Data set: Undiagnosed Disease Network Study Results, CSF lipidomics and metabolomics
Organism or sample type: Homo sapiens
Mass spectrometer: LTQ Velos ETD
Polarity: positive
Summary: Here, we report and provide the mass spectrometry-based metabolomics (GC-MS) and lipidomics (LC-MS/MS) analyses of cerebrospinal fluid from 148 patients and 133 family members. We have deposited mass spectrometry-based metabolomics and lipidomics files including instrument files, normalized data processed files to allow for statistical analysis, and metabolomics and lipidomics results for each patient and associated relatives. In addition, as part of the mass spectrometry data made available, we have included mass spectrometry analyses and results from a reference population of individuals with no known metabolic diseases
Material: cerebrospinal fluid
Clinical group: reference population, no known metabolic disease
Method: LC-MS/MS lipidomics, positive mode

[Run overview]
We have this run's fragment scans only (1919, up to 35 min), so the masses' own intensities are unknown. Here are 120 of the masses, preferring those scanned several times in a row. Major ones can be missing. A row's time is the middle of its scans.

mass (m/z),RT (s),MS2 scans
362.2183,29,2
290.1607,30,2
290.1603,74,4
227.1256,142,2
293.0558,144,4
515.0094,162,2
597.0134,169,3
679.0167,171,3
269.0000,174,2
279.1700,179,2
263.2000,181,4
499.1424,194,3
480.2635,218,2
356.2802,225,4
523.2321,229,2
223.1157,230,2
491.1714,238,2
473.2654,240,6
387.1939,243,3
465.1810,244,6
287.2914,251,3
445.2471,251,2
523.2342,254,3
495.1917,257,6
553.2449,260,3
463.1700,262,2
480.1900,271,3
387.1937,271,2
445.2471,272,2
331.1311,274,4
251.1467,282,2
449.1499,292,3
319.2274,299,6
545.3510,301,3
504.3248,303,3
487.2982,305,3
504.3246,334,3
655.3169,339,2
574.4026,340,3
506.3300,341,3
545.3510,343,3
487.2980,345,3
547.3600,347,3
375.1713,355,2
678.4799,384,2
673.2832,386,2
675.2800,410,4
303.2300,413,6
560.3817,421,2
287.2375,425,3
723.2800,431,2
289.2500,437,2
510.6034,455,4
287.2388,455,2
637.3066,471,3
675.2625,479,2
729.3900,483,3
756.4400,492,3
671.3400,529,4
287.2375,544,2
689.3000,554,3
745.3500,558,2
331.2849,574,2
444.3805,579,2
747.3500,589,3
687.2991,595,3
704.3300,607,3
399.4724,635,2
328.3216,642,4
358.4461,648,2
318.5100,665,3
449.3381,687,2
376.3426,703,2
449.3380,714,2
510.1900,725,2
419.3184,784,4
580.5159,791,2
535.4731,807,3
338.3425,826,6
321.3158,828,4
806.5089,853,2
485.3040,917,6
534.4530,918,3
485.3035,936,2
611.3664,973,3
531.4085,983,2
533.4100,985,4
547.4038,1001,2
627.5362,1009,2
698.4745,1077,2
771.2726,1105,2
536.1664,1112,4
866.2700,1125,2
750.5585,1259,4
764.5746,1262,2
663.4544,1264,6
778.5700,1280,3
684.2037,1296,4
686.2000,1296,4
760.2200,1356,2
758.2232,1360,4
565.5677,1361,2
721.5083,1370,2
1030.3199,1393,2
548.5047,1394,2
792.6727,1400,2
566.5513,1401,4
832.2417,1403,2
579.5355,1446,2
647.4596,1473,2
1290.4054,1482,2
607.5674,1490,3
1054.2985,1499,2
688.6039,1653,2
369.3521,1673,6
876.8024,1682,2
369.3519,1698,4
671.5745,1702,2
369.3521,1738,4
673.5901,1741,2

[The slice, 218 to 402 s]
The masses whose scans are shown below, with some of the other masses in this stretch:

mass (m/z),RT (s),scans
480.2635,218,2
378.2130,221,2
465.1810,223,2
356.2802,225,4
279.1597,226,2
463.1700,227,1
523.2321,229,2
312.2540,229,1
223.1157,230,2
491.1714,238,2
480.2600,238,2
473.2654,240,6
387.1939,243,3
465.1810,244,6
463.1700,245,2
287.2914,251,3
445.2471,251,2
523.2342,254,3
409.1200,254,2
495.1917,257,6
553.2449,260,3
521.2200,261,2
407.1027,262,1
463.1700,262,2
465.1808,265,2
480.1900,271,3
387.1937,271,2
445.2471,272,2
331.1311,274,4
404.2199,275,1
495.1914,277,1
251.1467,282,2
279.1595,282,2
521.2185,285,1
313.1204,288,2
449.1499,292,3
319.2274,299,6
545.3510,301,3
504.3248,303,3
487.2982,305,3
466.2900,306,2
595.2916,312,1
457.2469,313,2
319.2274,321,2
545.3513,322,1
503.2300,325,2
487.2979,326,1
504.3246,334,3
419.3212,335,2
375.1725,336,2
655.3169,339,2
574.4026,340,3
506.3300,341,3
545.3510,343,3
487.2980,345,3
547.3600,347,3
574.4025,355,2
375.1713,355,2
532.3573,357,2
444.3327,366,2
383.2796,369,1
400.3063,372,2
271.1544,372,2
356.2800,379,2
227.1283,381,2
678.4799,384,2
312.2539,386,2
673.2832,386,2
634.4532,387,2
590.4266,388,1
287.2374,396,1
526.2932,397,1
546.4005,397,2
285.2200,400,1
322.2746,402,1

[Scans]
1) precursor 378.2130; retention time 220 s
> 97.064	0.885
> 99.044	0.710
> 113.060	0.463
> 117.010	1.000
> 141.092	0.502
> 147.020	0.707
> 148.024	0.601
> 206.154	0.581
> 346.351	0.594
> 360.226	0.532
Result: Ion formula probably C17H32NO8+. The call may need more than this one scan.
Peak assignments: 97.064 C6H9O+; 99.044 C5H7O2+; 113.060 C6H9O2+; 141.092 C8H13O2+; 206.154 C13H20NO+

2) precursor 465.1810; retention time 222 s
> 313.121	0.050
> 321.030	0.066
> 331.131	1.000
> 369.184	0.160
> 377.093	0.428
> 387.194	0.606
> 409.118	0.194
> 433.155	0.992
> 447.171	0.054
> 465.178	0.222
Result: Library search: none. Candidate ion formulas, none certain: C20H35O8P2+ 0.82. If right, neutral C20H34O8P2, [M+H]+. Assuming C20H35O8P2+: fragments: 447.171 C20H33O7P2+, 433.155 C19H31O7P2+, 409.118 C16H27O8P2+, 377.093 C15H23O7P2+, 369.184 C19H30O5P+, 321.030 C11H15O7P2+, 313.121 C15H22O5P+. Neutral losses: CH4O to 433.155, C4H8 to 409.118.

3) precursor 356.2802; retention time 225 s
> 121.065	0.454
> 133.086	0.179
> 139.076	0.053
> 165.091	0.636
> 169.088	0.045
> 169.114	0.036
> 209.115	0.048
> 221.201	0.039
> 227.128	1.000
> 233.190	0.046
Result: [M+NH4]+ of C20H34O4; a weak lead is CC(C)(C)CC(C)(C)c1ccc(OCCOCCOCCO)cc1 or something close to it. Class: Benzene and substituted derivatives.
Peak assignments: 121.065 C8H9O+; 139.076 C8H11O2+; 165.091 C10H13O2+; 227.128 C12H19O4+
Structure candidates for C20H34O4 [M+NH4]+, most likely first: CC(C)(C)CC(C)(C)c1ccc(OCCOCCOCCO)cc1, p=38%; CCCCCC(C)(C)c1ccc(OCCOCCOCCO)cc1, p=6%; none of these, p=56%

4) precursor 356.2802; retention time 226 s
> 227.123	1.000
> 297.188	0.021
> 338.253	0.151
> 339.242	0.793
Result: Ion formula probably C20H38NO4+. Some main peaks are unassigned, so the spectrum may be mixed.

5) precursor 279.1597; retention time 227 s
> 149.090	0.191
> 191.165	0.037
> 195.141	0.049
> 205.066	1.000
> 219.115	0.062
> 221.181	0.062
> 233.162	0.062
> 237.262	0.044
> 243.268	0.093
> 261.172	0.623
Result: The ion is C16H23O4+. This scan alone may not settle the call. Some main peaks are unassigned, so the spectrum may be mixed.

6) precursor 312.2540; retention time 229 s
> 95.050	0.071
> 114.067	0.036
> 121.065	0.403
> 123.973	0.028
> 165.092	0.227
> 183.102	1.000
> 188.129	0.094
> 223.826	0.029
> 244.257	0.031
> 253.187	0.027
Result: [M+NH4]+ of C18H30O3; a weak lead is NP-40, CC(C)(C)CC(C)(C)c1ccc(OCCOCCO)cc1 or something close to it.
Peak assignments: 95.050 C6H7O+; 121.065 C8H9O+; 165.092 C10H13O2+; 183.102 C10H15O3+; 188.129 C9H18NO3+
Structure candidates for C18H30O3 [M+NH4]+, most likely first: NP-40, CC(C)(C)CC(C)(C)c1ccc(OCCOCCO)cc1, p=44%; none of these, p=56%

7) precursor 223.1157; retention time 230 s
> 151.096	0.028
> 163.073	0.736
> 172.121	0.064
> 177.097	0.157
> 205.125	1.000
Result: The ion is C13H19OS+. This scan alone may not settle the call. Some main peaks are unassigned, so the spectrum may be mixed.

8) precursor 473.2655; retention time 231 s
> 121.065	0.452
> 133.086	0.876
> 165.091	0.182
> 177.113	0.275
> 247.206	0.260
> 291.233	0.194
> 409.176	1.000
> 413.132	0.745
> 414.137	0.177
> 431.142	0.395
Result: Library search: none. No confident formula. Low-mass fragments fit 165.091 C10H13O2+, 133.086 C6H13O3+, 121.065 C8H9O+. Possible markers: 133.086 (polyethylene glycol unit).

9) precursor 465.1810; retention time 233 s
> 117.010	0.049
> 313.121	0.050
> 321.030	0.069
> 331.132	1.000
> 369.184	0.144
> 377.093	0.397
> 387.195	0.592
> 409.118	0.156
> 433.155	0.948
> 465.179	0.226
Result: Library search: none. Candidate ion formulas, none certain: C20H35O8P2+ 0.82. If right, neutral C20H34O8P2, [M+H]+. Assuming C20H35O8P2+: fragments: 433.155 C19H31O7P2+, 409.118 C16H27O8P2+, 377.093 C15H23O7P2+, 369.184 C19H30O5P+, 321.030 C11H15O7P2+, 313.121 C15H22O5P+. Neutral losses: CH4O to 433.155, C4H8 to 409.118.

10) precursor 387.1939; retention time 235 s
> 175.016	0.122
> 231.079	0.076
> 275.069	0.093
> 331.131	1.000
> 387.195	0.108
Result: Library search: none. Candidate ion formulas, none certain: C19H32O6P+ 0.54. Assuming C19H32O6P+: fragments: 331.131 C15H24O6P+, 275.069 C11H16O6P+, 231.079 C10H16O4P+, 175.016 C6H8O4P+. Neutral losses: C4H8 to 331.131.

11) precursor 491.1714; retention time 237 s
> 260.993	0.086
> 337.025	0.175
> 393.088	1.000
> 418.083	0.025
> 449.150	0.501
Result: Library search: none. No confident formula.

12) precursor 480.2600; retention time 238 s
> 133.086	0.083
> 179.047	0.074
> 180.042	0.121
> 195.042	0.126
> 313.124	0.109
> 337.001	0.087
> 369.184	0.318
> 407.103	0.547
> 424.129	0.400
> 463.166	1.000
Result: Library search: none. No confident formula. Low-mass fragments fit 133.086 C6H13O3+.

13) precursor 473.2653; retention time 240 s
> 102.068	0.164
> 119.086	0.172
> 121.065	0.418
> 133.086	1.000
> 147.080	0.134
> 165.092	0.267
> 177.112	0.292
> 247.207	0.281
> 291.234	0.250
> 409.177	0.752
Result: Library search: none. No confident formula. Low-mass fragments fit 165.092 C10H13O2+, 133.086 C6H13O3+, 121.065 C8H9O+, 119.086 C9H11+. Possible markers: 133.086 (polyethylene glycol unit).

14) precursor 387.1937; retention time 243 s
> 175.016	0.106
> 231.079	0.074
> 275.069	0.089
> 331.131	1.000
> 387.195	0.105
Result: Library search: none. Candidate ion formulas, none certain: C19H32O6P+ 0.61; C24H28NaO3+ 0.10. Assuming C19H32O6P+: fragment formulas: 331.131 C15H24O6P+, 275.069 C11H16O6P+, 231.079 C10H16O4P+, 175.016 C6H8O4P+. Neutral losses: C4H8 to 331.131.

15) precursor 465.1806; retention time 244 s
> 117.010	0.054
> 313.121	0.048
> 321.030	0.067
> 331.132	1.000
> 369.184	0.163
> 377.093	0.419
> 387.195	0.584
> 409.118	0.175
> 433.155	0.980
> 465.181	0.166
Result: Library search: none. Candidate ion formulas, none certain: C20H35O8P2+ 0.79. If right, neutral C20H34O8P2, [M+H]+. Assuming C20H35O8P2+: fragment formulas: 433.155 C19H31O7P2+, 409.118 C16H27O8P2+, 377.093 C15H23O7P2+, 369.184 C19H30O5P+, 321.030 C11H15O7P2+, 313.121 C15H22O5P+. Neutral losses: CH4O to 433.155, C4H8 to 409.118.

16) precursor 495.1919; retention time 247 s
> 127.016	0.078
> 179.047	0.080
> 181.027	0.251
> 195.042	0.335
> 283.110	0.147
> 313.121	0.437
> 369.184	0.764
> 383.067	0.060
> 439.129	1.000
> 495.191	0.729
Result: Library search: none. Candidate ion formulas, none certain: C21H37O9P2+ 0.82. If right, neutral C21H36O9P2, [M+H]+. Assuming C21H37O9P2+: assigned ions: 439.129 C17H29O9P2+, 383.067 C13H21O9P2+, 369.184 C19H30O5P+, 313.121 C15H22O5P+, 283.110 C14H20O4P+, 195.042 C6H12O5P+, 181.027 C5H10O5P+, 179.047 C6H12O4P+, 127.016 C2H8O4P+. Neutral losses: C4H8 to 439.129.

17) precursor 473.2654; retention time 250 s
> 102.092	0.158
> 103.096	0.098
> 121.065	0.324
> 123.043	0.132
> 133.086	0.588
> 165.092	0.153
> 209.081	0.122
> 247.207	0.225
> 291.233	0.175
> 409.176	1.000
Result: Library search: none. No confident formula. Low-mass fragments fit 133.086 C6H13O3+, 121.065 C8H9O+, 102.092 C5H12NO+. Possible markers: 133.086 (polyethylene glycol unit).

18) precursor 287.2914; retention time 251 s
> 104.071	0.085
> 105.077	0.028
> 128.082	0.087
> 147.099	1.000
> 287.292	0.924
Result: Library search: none. No confident formula.

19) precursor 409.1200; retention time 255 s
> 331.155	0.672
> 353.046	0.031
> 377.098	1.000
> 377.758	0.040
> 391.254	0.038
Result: Reads as metal adduct ion. This scan alone may not settle the call.

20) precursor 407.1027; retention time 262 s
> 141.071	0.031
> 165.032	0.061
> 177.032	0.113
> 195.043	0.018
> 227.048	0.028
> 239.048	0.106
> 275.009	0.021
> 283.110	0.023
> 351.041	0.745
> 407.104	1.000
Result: Ion formula probably C16H25O8P2+.
Peak assignments: 141.071 C11H9+; 165.032 C5H10O4P+; 177.032 C6H10O4P+; 239.048 C11H12O4P+; 351.041 C12H17O8P2+ loss of C4H8; 407.104 C16H25O8P2+ precursor
Structure candidates for C16H24O8P2 [M+H]+, most likely first: COP1(=O)OCC2(CO1)COP(=O)(Oc1ccc(C(C)(C)C)cc1)OC2 (in silico), p=14%; none of these, p=86%

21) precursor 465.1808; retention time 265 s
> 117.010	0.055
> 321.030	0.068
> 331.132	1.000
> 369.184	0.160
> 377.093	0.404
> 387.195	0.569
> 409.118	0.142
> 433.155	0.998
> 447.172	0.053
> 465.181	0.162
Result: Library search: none. Candidate ion formulas, none certain: C20H35O8P2+ 0.81. If right, neutral C20H34O8P2, [M+H]+. Assuming C20H35O8P2+: assigned product ions: 447.172 C20H33O7P2+, 433.155 C19H31O7P2+, 409.118 C16H27O8P2+, 377.093 C15H23O7P2+, 369.184 C19H30O5P+, 321.030 C11H15O7P2+. Neutral losses: CH4O to 433.155, C4H8 to 409.118.

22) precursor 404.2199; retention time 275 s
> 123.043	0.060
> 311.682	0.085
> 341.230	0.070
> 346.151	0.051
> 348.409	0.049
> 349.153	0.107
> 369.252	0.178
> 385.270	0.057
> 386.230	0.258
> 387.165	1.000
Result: Ion formula probably C22H26N7O+. This scan alone may not settle the call. Some main peaks are unassigned, so the spectrum may be mixed.

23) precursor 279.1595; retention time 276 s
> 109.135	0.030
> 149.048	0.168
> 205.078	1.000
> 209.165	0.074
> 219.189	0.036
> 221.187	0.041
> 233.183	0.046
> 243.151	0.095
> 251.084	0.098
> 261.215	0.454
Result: The ion is C16H23O4+. This scan alone may not settle the call. Some main peaks are unassigned, so the spectrum may be mixed.

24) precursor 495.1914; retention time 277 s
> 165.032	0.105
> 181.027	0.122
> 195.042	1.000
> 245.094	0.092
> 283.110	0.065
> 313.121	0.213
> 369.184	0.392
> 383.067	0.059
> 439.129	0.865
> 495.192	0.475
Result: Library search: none. Candidate ion formulas, none certain: C21H37O9P2+ 0.87. If right, neutral C21H36O9P2, [M+H]+. Assuming C21H37O9P2+: peaks explained: 439.129 C17H29O9P2+, 383.067 C13H21O9P2+, 369.184 C19H30O5P+, 313.121 C15H22O5P+, 283.110 C14H20O4P+, 245.094 C11H18O4P+, 195.042 C6H12O5P+, 181.027 C5H10O5P+, 165.032 C5H10O4P+. Neutral losses: C4H8 to 439.129.

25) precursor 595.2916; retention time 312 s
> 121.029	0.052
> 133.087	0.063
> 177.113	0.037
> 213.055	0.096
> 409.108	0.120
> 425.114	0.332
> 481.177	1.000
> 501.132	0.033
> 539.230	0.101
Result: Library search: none. No confident formula. Neutral losses: C4H8 to 539.230. Low-mass fragments fit 133.087 C6H13O3+.

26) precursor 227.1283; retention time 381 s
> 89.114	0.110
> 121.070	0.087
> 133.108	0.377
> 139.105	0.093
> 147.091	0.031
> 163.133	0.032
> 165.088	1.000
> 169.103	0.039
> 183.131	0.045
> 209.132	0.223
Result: The ion is C12H19O4+. This scan alone may not settle the call. Some main peaks are unassigned, so the spectrum may be mixed.

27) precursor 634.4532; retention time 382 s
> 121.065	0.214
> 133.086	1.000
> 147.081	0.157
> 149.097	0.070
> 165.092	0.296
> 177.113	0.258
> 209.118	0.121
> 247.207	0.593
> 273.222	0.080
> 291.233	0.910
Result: Tentatively Nonoxynol-9, CCCCCCCCCc1ccc(OCCOCCOCCOCCOCCOCCOCCOCCOCCO)cc1 (C33H60O10, [M+NH4]+). Class: Phenol ethers.
Peak assignments: 121.065 C8H9O+; 133.086 C6H13O3+; 147.081 C10H11O+; 149.097 C10H13O+; 165.092 C10H13O2+; 177.113 C8H17O4+; 209.118 C12H17O3+; 247.207 C17H27O+; 273.222 C19H29O+; 291.233 C19H31O2+
Structure candidates for C33H60O10 [M+NH4]+, most likely first: Nonoxynol-9, CCCCCCCCCc1ccc(OCCOCCOCCOCCOCCOCCOCCOCCOCCO)cc1, p=53%; CCC(C)CCC(CC)c1ccc(OCCOCCOCCOCCOCCOCCOCCOCCOCCO)cc1, p=7%; CCC(C)CC(C)(CC)c1ccc(OCCOCCOCCOCCOCCOCCOCCOCCOCCO)cc1, p=6%; CCCCCCC(C)(C)c1ccc(OCCOCCOCCOCCOCCOCCOCCOCCOCCO)cc1, p=5%; none of these, p=29%

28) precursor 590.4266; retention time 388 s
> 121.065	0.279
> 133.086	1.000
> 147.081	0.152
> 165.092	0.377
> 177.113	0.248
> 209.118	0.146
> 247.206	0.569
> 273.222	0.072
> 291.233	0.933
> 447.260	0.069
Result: [M+NH4]+ of C31H56O9; a weak lead is CCCCCCCCCc1ccc(OCCOCCOCCOCCOCCOCCOCCOCCO)cc1 or something close to it.
Peak assignments: 121.065 C8H9O+; 147.081 C10H11O+; 165.092 C10H13O2+; 209.118 C12H17O3+; 247.206 C17H27O+; 273.222 C19H29O+; 291.233 C19H31O2+; 447.260 C22H39O9+
Structure candidates for C31H56O9 [M+NH4]+, most likely first: CCCCCCCCCc1ccc(OCCOCCOCCOCCOCCOCCOCCOCCO)cc1, p=32%; CCCCCCC(C)(C)c1ccc(OCCOCCOCCOCCOCCOCCOCCOCCO)cc1, p=6%; CCC(C)CCC(CC)c1ccc(OCCOCCOCCOCCOCCOCCOCCOCCO)cc1, p=4%; CCCCC(CCCC)c1ccc(OCCOCCOCCOCCOCCOCCOCCOCCO)cc1, p=4%; CCCCCC(C)(CC)c1ccc(OCCOCCOCCOCCOCCOCCOCCOCCO)cc1, p=3%; none of these, p=51%

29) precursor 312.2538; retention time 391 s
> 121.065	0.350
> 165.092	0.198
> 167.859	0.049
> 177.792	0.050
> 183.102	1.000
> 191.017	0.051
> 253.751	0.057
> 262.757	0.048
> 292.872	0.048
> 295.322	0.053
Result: Tentatively NP-40, CC(C)(C)CC(C)(C)c1ccc(OCCOCCO)cc1 (C18H30O3, [M+NH4]+).
Peak assignments: 121.065 C8H9O+; 165.092 C10H13O2+; 183.102 C10H15O3+
Structure candidates for C18H30O3 [M+NH4]+, most likely first: NP-40, CC(C)(C)CC(C)(C)c1ccc(OCCOCCO)cc1, p=54%; none of these, p=46%

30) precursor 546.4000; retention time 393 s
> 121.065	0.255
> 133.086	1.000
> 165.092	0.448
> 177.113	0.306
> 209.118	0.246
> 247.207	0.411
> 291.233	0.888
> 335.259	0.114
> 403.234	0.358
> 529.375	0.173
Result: [M+NH4]+ of C29H52O8; a weak lead is CCCCCCCCCc1ccc(OCCOCCOCCOCCOCCOCCOCCO)cc1 or something close to it.
Peak assignments: 121.065 C8H9O+; 165.092 C10H13O2+; 209.118 C12H17O3+; 247.207 C17H27O+; 291.233 C19H31O2+; 403.234 C20H35O8+; 529.375 C29H53O8+ loss of NH3
Structure candidates for C29H52O8 [M+NH4]+, most likely first: CCCCCCCCCc1ccc(OCCOCCOCCOCCOCCOCCOCCO)cc1, p=21%; CCCCCCC(C)(C)c1ccc(OCCOCCOCCOCCOCCOCCOCCO)cc1, p=17%; none of these, p=62%

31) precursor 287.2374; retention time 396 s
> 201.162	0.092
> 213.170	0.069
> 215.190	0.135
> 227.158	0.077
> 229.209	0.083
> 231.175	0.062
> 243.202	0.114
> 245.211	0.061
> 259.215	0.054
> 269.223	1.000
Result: The ion is C20H31O+. This scan alone may not settle the call.

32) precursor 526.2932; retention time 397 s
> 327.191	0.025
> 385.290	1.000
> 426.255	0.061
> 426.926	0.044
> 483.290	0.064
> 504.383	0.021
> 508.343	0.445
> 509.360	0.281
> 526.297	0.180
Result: Tentatively the lipid LPE 22:6 (C27H44NO7P, [M+H]+). This scan alone may not settle the call.

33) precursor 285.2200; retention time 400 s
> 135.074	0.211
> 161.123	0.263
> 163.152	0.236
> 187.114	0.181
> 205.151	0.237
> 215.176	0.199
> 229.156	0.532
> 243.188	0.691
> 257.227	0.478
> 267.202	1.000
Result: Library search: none. No confident formula. Neutral losses: CO to 257.227.

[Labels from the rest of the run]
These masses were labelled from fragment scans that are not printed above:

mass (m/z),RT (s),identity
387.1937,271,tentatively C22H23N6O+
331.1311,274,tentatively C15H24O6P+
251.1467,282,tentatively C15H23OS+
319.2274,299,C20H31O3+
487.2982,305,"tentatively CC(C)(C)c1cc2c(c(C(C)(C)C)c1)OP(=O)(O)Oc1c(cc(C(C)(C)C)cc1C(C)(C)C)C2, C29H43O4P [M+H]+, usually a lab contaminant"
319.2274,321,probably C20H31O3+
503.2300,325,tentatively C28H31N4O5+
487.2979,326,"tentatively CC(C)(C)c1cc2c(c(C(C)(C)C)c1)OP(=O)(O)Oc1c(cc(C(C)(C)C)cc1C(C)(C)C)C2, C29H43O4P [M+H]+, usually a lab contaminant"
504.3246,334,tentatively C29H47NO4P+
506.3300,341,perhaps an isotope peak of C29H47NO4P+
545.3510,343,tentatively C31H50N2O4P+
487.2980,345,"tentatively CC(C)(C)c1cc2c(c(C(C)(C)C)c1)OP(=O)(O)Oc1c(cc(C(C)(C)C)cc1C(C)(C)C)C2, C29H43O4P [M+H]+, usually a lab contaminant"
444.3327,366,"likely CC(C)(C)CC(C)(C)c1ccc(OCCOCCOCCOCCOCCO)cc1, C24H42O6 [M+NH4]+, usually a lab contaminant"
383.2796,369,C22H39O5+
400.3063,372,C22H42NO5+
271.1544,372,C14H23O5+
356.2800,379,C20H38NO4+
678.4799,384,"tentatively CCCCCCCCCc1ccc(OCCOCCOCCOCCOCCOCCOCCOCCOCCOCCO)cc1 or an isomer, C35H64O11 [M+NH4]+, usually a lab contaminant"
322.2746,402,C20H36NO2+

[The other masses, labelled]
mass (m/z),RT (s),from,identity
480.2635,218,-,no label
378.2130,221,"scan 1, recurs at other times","tentatively C17H32NO8+ (perhaps background, or a peak's tail)"
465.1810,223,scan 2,no label
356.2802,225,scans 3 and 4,"tentatively CC(C)(C)CC(C)(C)c1ccc(OCCOCCOCCO)cc1 or an isomer, C20H34O4 [M+NH4]+, usually a lab contaminant"
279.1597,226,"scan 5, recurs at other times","probably C16H23O4+ (the spectrum may be mixed) (perhaps background, or a peak's tail)"
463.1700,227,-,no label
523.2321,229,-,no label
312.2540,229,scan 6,"tentatively NP-40 or an isomer, C18H30O3 [M+NH4]+, usually a lab contaminant"
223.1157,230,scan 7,probably C13H19OS+ (the spectrum may be mixed)
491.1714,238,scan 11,no label
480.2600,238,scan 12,no label
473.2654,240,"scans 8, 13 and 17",no label
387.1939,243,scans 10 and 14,no label
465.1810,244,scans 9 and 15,no label
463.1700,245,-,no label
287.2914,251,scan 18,no label
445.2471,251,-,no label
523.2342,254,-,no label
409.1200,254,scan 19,probably a metal adduct ion
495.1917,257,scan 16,no label
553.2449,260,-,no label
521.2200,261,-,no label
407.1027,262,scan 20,tentatively C16H25O8P2+
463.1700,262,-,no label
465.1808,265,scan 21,no label
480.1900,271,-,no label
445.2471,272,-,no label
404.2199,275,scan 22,tentatively C22H26N7O+ (the spectrum may be mixed)
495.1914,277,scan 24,no label
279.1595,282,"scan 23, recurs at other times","probably C16H23O4+ (the spectrum may be mixed) (perhaps background, or a peak's tail)"
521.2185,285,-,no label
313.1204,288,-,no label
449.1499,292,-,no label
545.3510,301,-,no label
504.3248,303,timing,"probably [M+NH4]+ of the molecule that gives 487.2982 (C29H43O4P), usually a lab contaminant"
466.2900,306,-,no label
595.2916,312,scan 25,no label
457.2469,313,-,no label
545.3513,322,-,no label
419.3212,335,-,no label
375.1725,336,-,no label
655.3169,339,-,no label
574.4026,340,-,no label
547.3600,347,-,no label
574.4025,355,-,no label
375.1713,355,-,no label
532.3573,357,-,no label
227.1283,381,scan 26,probably C12H19O4+ (the spectrum may be mixed)
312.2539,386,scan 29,"tentatively NP-40, C18H30O3 [M+NH4]+, usually a lab contaminant"
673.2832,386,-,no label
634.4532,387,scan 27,"tentatively Nonoxynol-9, C33H60O10 [M+NH4]+, usually a lab contaminant"
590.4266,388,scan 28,"tentatively CCCCCCCCCc1ccc(OCCOCCOCCOCCOCCOCCOCCOCCO)cc1 or an isomer, C31H56O9 [M+NH4]+, usually a lab contaminant"
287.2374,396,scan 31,probably C20H31O+
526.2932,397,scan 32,"tentatively LPE 22:6, C27H44NO7P [M+H]+"
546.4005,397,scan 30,"tentatively CCCCCCCCCc1ccc(OCCOCCOCCOCCOCCOCCOCCO)cc1 or an isomer, C29H52O8 [M+NH4]+, usually a lab contaminant"
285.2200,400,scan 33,no label

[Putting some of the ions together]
- At 305 s, 2 masses probably come from one molecule, tentatively CC(C)(C)c1cc2c(c(C(C)(C)C)c1)OP(=O)(O)Oc1c(cc(C(C)(C)C)cc1C(C)(C)C)C2 (C29H43O4P), usually a lab contaminant: 487.2982 [M+H]+ and 504.3248 [M+NH4]+.